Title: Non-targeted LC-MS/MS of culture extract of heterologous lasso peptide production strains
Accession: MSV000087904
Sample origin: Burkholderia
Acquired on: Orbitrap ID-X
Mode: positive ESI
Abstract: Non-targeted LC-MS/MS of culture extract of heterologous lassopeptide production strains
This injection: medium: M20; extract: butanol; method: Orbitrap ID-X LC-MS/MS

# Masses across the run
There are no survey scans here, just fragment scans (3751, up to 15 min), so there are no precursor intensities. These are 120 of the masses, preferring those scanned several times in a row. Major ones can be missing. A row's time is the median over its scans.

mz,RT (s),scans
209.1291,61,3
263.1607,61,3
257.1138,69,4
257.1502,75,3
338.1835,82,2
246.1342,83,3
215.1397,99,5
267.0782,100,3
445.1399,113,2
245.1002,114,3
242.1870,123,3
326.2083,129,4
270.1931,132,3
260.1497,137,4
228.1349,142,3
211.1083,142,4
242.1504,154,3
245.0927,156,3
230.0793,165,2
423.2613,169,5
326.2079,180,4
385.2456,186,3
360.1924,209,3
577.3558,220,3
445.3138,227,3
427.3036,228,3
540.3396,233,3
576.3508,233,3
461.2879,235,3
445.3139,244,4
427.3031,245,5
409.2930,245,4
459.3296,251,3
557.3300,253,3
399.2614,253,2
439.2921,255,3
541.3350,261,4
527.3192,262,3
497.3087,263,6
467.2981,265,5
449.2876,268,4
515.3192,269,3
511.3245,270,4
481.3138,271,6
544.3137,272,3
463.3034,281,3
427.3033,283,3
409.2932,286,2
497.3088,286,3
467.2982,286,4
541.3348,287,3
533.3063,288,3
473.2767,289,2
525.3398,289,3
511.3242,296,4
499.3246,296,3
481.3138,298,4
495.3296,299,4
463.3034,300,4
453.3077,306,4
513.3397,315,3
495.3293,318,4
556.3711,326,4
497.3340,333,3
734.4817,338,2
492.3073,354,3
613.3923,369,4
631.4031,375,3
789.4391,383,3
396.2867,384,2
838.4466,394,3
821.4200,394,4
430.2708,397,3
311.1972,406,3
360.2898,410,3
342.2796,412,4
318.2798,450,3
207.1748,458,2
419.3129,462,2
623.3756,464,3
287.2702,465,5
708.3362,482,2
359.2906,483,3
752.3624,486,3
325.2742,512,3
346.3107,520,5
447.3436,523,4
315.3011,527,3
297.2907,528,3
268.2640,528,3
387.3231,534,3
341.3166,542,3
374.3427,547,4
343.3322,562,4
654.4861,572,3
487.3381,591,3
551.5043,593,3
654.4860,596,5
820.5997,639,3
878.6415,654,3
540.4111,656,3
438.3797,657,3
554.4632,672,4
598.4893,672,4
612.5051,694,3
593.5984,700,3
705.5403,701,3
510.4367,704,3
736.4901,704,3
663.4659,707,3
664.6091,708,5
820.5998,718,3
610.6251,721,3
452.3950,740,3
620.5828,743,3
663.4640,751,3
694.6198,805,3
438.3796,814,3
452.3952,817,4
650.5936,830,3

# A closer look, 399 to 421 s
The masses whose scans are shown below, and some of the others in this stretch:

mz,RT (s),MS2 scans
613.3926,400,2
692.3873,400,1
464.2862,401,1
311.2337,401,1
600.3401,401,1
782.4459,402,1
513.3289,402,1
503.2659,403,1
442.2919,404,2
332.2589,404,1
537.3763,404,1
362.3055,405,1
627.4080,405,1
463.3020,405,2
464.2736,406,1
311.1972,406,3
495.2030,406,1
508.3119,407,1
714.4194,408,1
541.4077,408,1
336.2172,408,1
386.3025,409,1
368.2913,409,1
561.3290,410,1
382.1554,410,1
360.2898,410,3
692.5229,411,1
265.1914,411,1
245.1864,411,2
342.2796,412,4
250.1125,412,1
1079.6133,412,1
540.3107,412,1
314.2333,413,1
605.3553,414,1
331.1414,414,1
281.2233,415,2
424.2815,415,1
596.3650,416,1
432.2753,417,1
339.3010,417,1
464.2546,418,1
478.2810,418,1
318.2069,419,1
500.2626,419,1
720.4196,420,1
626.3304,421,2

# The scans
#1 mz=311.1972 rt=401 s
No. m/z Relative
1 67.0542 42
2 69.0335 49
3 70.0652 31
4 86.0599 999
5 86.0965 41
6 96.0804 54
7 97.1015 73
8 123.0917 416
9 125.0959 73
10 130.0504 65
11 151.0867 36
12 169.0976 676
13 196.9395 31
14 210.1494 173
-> Tentative composition C16H27N2O4+. Class: Carboxylic acids and derivatives.
Peak assignments:
  67.0542: C5H7+
  69.0335: C4H5O+
  86.0599: C4H8NO+
  86.0965: C5H12N+
  96.0804: C6H10N+
  97.1015: C7H13+
  123.0917: C7H11N2+
  130.0504: C5H8NO3+
  169.0976: C8H13N2O2+
  210.1494: C12H20NO2+

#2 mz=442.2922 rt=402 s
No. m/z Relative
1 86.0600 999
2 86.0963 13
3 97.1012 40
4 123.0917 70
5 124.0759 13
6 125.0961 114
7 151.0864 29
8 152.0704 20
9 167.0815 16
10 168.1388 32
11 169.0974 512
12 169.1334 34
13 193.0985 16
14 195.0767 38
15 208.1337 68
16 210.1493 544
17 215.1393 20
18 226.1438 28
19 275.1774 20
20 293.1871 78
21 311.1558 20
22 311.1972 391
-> Tentative composition C22H40N3O6+.
Peak assignments:
  86.0600: C4H8NO+
  97.1012: C7H13+
  123.0917: C7H11N2+
  125.0961: C8H13O+
  169.0974: C8H13N2O2+
  208.1337: C12H18NO2+
  210.1493: C12H20NO2+
  293.1871: C16H25N2O3+
  311.1972: C16H27N2O4+

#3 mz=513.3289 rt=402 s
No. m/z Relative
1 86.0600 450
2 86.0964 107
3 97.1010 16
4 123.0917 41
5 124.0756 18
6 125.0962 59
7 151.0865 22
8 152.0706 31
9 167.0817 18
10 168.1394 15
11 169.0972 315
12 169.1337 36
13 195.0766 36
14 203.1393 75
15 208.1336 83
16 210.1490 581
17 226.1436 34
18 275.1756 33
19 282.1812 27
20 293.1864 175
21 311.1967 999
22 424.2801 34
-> Tentative composition C25H45N4O7+.
Peak assignments:
  86.0600: C4H8NO+
  86.0964: C5H12N+
  123.0917: C7H11N2+
  125.0962: C8H13O+
  169.0972: C8H13N2O2+
  203.1393: C9H19N2O3+
  208.1336: C12H18NO2+
  210.1490: C12H20NO2+
  293.1864: C16H25N2O3+
  311.1967: C16H27N2O4+

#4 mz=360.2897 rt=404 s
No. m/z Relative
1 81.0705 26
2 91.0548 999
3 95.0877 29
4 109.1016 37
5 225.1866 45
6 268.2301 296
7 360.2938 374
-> The ion is C23H38NO2+. Class: Benzene and substituted derivatives.
Peak assignments:
  91.0548: C7H7+
  360.2938: C23H38NO2+ (precursor)

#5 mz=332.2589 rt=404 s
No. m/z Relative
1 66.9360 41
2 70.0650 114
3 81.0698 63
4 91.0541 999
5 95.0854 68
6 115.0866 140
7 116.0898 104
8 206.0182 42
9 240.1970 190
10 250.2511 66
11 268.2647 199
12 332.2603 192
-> The ion is C21H34NO2+. Class: Benzene and substituted derivatives.
Peak assignments:
  70.0650: C4H8N+
  81.0698: C6H9+
  91.0541: C7H7+
  95.0854: C7H11+
  240.1970: C14H26NO2+ (loss of C7H8)
  332.2603: C21H34NO2+ (precursor)

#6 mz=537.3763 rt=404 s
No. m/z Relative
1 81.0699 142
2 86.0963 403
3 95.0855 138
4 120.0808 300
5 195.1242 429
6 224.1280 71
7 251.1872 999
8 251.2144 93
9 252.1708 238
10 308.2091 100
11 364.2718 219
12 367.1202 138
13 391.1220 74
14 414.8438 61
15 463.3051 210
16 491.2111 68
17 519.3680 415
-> Low-mass fragments fit 120.0808 C8H10N+, 95.0855 C7H11+, 86.0963 C5H12N+, 81.0699 C6H9+. Possible markers: 120.0808 (phenylalanine immonium), 86.0963 (leucine or isoleucine immonium).

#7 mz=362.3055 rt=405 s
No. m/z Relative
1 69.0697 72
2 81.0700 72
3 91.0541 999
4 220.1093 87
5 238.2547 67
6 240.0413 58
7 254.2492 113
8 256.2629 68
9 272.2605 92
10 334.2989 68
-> The ion is C23H40NO2+.
Chance of each structure for C23H40NO2 [M]+:
  C[N+](C)(CCCCCCCCCCCCCC(=O)O)Cc1ccccc1: 0.25
  not listed: 0.75
Peak assignments:
  69.0697: C5H9+
  81.0700: C6H9+
  91.0541: C7H7+
  256.2629: C16H34NO+

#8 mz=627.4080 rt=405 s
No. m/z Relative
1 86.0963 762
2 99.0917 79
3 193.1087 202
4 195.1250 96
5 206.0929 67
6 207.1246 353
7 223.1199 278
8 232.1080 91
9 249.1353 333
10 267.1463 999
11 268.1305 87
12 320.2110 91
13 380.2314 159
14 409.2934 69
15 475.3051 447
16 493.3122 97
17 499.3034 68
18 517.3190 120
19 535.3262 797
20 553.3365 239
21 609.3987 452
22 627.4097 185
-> Precursor loses H2O to 609.3987. Low-mass fragments fit 99.0917 C5H11N2+, 86.0963 C5H12N+. Possible markers: 86.0963 (leucine or isoleucine immonium). Ranked ion formulas (unconfirmed): C30H55N6O8+, score 0.33.

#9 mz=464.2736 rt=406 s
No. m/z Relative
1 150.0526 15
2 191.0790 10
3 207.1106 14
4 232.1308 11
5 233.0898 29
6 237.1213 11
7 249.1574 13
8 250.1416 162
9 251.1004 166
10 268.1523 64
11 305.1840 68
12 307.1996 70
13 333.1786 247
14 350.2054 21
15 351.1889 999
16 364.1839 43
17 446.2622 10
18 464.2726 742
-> Ion C22H39N3NaO6+, likely [M+Na]+ of C22H39N3O6; structure open. Class: Carboxylic acids and derivatives.
Peak assignments:
  250.1416: C12H21NNaO3+
  251.1004: C10H16N2NaO4+
  268.1523: C12H23NNaO4+
  305.1840: C15H26N2NaO3+
  307.1996: C15H28N2NaO3+
  333.1786: C16H26N2NaO4+
  351.1889: C16H28N2NaO5+
  364.1839: C16H27N3NaO5+
  464.2726: C22H39N3NaO6+ (precursor)

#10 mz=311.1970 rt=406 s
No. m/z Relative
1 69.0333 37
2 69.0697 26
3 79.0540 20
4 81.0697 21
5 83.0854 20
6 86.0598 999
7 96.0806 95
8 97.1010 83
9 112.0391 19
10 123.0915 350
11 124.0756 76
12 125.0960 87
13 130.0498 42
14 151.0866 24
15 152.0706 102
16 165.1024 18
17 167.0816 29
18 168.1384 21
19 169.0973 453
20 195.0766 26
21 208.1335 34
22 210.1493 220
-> Tentative composition C16H27N2O4+.
Peak assignments:
  86.0598: C4H8NO+
  96.0806: C6H10N+
  97.1010: C7H13+
  123.0915: C7H11N2+
  124.0756: C7H10NO+
  130.0498: C5H8NO3+
  152.0706: C8H10NO2+
  169.0973: C8H13N2O2+
  210.1493: C12H20NO2+

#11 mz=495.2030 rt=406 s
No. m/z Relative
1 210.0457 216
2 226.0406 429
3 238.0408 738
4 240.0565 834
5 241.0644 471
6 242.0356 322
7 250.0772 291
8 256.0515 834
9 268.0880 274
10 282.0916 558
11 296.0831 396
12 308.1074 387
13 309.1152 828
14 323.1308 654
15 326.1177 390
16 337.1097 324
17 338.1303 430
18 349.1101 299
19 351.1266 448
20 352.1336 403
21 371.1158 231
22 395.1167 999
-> Ranked ion formulas (unconfirmed): C29H27N4O4+, score 0.09.

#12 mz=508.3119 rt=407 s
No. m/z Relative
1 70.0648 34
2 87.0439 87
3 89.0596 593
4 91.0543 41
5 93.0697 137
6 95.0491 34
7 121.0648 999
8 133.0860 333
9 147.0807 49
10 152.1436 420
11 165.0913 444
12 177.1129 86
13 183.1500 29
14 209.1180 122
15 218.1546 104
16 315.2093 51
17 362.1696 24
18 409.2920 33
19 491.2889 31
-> The ion is C24H46NO10+. Class: Phenol ethers.
Peak assignments:
  87.0439: C4H7O2+
  89.0596: C4H9O2+
  91.0543: C7H7+
  93.0697: C7H9+
  121.0648: C8H9O+
  133.0860: C6H13O3+
  147.0807: C10H11O+
  152.1436: C10H18N+
  165.0913: C10H13O2+
  177.1129: C8H17O4+
  209.1180: C12H17O3+
  218.1546: C14H20NO+

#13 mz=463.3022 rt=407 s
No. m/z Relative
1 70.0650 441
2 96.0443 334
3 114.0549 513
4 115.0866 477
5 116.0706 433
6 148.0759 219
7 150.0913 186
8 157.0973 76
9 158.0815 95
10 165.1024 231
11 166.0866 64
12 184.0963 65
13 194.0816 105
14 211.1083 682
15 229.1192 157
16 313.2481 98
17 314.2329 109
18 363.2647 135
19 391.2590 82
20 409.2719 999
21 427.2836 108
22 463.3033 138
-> Ion C22H43N2O8+, likely [M+H]+ of C22H42N2O8; structure open.
Peak assignments:
  70.0650: C4H8N+
  96.0443: C5H6NO+
  114.0549: C5H8NO2+
  115.0866: C5H11N2O+
  116.0706: C5H10NO2+
  148.0759: C9H10NO+
  150.0913: C9H12NO+
  157.0973: C7H13N2O2+
  158.0815: C7H12NO3+
  165.1024: C9H13N2O+
  166.0866: C9H12NO2+
  184.0963: C9H14NO3+
  194.0816: C10H12NO3+
  211.1083: C10H15N2O3+
  229.1192: C10H17N2O4+
  313.2481: C17H33N2O3+
  314.2329: C17H32NO4+
  363.2647: C21H35N2O3+
  391.2590: C22H35N2O4+
  463.3033: C22H43N2O8+ (precursor)

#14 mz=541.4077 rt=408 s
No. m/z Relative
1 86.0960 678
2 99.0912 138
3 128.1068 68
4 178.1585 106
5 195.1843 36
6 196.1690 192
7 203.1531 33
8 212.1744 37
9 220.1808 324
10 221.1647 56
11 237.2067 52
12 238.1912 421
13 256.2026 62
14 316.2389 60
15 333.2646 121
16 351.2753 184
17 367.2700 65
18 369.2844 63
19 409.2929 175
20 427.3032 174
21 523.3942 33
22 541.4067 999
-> Low-mass fragments fit 99.0912 C5H11N2+, 86.0960 C5H12N+. Possible markers: 86.0960 (leucine or isoleucine immonium).

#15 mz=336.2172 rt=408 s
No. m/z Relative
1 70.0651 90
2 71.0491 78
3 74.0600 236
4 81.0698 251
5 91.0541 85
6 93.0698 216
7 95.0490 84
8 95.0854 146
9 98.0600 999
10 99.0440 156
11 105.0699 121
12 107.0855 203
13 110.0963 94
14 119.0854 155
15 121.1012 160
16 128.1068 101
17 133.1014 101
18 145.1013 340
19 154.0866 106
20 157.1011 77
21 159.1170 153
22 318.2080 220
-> Ion C19H30NO4+, likely [M+H]+ of C19H29NO4; structure open.
Peak assignments:
  70.0651: C4H8N+
  71.0491: C4H7O+
  74.0600: C3H8NO+
  81.0698: C6H9+
  91.0541: C7H7+
  93.0698: C7H9+
  95.0490: C6H7O+
  95.0854: C7H11+
  98.0600: C5H8NO+
  99.0440: C5H7O2+
  105.0699: C8H9+
  107.0855: C8H11+
  110.0963: C7H12N+
  119.0854: C9H11+
  121.1012: C9H13+
  128.1068: C7H14NO+
  133.1014: C10H13+
  145.1013: C11H13+
  154.0866: C8H12NO2+
  157.1011: C12H13+
  159.1170: C12H15+
  318.2080: C19H28NO3+ (loss of H2O)

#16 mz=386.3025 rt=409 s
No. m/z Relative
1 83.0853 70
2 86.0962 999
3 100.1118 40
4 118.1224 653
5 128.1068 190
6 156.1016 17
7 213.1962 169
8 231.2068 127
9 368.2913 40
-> Ion C20H40N3O4+, likely [M+H]+ of C20H39N3O4; structure open.
Chance of each structure for C20H39N3O4 [M+H]+:
  CCCCC(CO)NC(=O)C(CC(C)C)NC(=O)C(CC(C)C)NC(C)=O: 0.08
  CC(=O)NC(CC(C)C)C(=O)NC(CC(C)C)C(=O)NC(CO)CC(C)C (in silico): 0.03
  not listed: 0.89
Peak assignments:
  83.0853: C6H11+
  86.0962: C5H12N+
  100.1118: C6H14N+
  118.1224: C6H16NO+
  128.1068: C7H14NO+
  213.1962: C12H25N2O+
  231.2068: C12H27N2O2+

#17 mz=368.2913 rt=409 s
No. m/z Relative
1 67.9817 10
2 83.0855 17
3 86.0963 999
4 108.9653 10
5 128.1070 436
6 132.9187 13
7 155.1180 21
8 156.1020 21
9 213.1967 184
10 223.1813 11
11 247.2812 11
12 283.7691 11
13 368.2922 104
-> Appears at about the same time as scan 16, and together they fit one molecule, C20H39N3O4, as [M+H]+ there and [M+H-H2O]+ here. The ion is then C20H38N3O3+.
Chance of each structure for C20H37N3O3 [M+H]+:
  CC(=O)NC(CC(C)C)C(=O)NC(CC(C)C)C(=O)NC1CCCCC1 (in silico): 0.12
  not listed: 0.88
Peak assignments:
  86.0963: C5H12N+
  128.1070: C7H14NO+
  213.1967: C12H25N2O+
  368.2922: C20H38N3O3+ (precursor)

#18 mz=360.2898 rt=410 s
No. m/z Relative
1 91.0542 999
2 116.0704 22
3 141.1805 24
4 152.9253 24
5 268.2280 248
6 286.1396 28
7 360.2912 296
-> The ion is C23H38NO2+.
Peak assignments:
  91.0542: C7H7+
  268.2280: C16H30NO2+ (loss of C7H8)
  360.2912: C23H38NO2+ (precursor)

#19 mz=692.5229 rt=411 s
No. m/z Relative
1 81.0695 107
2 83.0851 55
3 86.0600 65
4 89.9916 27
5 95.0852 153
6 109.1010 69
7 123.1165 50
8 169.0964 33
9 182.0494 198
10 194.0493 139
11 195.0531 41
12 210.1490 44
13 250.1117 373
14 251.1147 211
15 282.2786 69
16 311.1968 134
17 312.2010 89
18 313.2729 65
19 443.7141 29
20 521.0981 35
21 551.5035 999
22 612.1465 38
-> PE 32:0, C37H74NO8P, [M+H]+; phosphatidylethanolamine by its class-specific fragments. Only the total of carbons and double bonds is known.
Peak assignments:
  81.0695: C6H9+
  83.0851: C6H11+
  86.0600: C4H8NO+
  95.0852: C7H11+
  109.1010: C8H13+
  123.1165: C9H15+
  210.1490: C12H20NO2+
  251.1147: C13H17NO4+•
  282.2786: C18H36NO+
  311.1968: C14H32O5P+
  313.2729: C19H37O3+
  551.5035: C35H67O4+

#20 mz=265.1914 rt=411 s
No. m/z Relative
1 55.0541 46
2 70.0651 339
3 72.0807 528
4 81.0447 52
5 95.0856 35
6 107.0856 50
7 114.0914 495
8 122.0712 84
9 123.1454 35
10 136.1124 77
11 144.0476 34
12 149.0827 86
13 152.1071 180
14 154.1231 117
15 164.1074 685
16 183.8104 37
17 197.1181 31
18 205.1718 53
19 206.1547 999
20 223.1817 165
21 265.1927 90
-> The ion is C15H25N2O2+.
Peak assignments:
  55.0541: C4H7+
  70.0651: C4H8N+
  72.0807: C4H10N+
  81.0447: C4H5N2+
  107.0856: C8H11+
  114.0914: C6H12NO+
  136.1124: C9H14N+
  152.1071: C9H14NO+
  154.1231: C9H16NO+
  164.1074: C10H14NO+
  206.1547: C13H20NO+ (loss of C2H5NO)
  265.1927: C15H25N2O2+ (precursor)

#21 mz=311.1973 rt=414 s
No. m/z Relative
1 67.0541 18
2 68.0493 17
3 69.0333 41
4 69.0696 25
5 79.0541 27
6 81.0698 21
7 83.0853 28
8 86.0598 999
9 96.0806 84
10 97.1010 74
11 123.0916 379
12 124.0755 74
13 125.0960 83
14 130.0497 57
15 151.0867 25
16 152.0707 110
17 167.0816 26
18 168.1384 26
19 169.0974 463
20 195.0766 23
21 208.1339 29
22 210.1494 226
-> Tentative composition C16H27N2O4+.
Peak assignments:
  69.0333: C4H5O+
  86.0598: C4H8NO+
  96.0806: C6H10N+
  97.1010: C7H13+
  123.0916: C7H11N2+
  124.0755: C7H10NO+
  130.0497: C5H8NO3+
  152.0707: C8H10NO2+
  169.0974: C8H13N2O2+
  210.1494: C12H20NO2+

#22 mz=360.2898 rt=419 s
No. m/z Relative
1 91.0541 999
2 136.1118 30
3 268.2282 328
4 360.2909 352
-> The ion is C23H38NO2+. Class: Benzene and substituted derivatives.
Peak assignments:
  91.0541: C7H7+
  268.2282: C16H30NO2+ (loss of C7H8)
  360.2909: C23H38NO2+ (precursor)

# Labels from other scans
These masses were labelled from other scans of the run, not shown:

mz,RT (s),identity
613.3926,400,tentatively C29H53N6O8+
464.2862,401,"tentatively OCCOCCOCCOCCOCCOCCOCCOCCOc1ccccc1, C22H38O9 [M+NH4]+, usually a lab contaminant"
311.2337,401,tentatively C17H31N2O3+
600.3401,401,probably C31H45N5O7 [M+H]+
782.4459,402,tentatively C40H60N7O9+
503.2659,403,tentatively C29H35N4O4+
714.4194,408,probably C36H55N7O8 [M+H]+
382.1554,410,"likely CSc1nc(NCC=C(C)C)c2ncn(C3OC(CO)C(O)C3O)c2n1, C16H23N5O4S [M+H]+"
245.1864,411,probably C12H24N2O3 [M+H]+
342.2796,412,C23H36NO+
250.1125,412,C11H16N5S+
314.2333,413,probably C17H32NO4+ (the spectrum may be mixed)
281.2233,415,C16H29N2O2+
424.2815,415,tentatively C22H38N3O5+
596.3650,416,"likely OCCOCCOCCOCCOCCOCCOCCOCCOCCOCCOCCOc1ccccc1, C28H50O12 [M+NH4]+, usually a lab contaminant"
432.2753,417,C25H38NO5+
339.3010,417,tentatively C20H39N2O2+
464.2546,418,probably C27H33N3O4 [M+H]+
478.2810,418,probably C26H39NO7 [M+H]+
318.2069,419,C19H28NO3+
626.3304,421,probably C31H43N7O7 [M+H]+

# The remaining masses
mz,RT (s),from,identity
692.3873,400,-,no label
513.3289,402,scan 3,tentatively C25H45N4O7+
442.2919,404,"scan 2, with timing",probably [M+H]+ of the molecule that gives 464.2736 (C22H39N3O6)
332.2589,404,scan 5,C21H34NO2+
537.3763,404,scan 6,no label
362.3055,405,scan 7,C23H40NO2+
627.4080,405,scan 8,no label
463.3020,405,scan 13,probably C22H42N2O8 [M+H]+
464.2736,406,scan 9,probably C22H39N3O6 [M+Na]+
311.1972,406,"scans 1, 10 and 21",tentatively C16H27N2O4+
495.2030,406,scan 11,no label
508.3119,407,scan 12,"C24H46NO10+, in a PEG-type series, so probably a contaminant"
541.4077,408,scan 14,no label
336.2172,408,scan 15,probably C19H29NO4 [M+H]+
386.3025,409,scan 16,probably C20H39N3O4 [M+H]+
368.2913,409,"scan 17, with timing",probably [M+H-H2O]+ of the molecule that gives 386.3025 (C20H39N3O4)
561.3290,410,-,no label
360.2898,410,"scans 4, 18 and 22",C23H38NO2+
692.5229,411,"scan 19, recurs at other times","PE 32:0, C37H74NO8P [M+H]+ (perhaps background, or a peak's tail)"
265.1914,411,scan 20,C15H25N2O2+
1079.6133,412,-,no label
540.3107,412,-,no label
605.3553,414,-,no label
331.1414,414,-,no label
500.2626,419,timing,probably [M+Na]+ of the molecule that gives 478.2810 (C26H39NO7)
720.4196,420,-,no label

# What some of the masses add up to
- At 406 s, 2 masses probably come from one molecule, C22H39N3O6: 464.2736 [M+Na]+ and 442.2919 [M+H]+.
- At 409 s, 2 masses probably come from one molecule, C20H39N3O4: 386.3025 [M+H]+ and 368.2913 [M+H-H2O]+.
- At 418 s, 2 masses probably come from one molecule, C26H39NO7: 478.2810 [M+H]+ and 500.2626 [M+Na]+.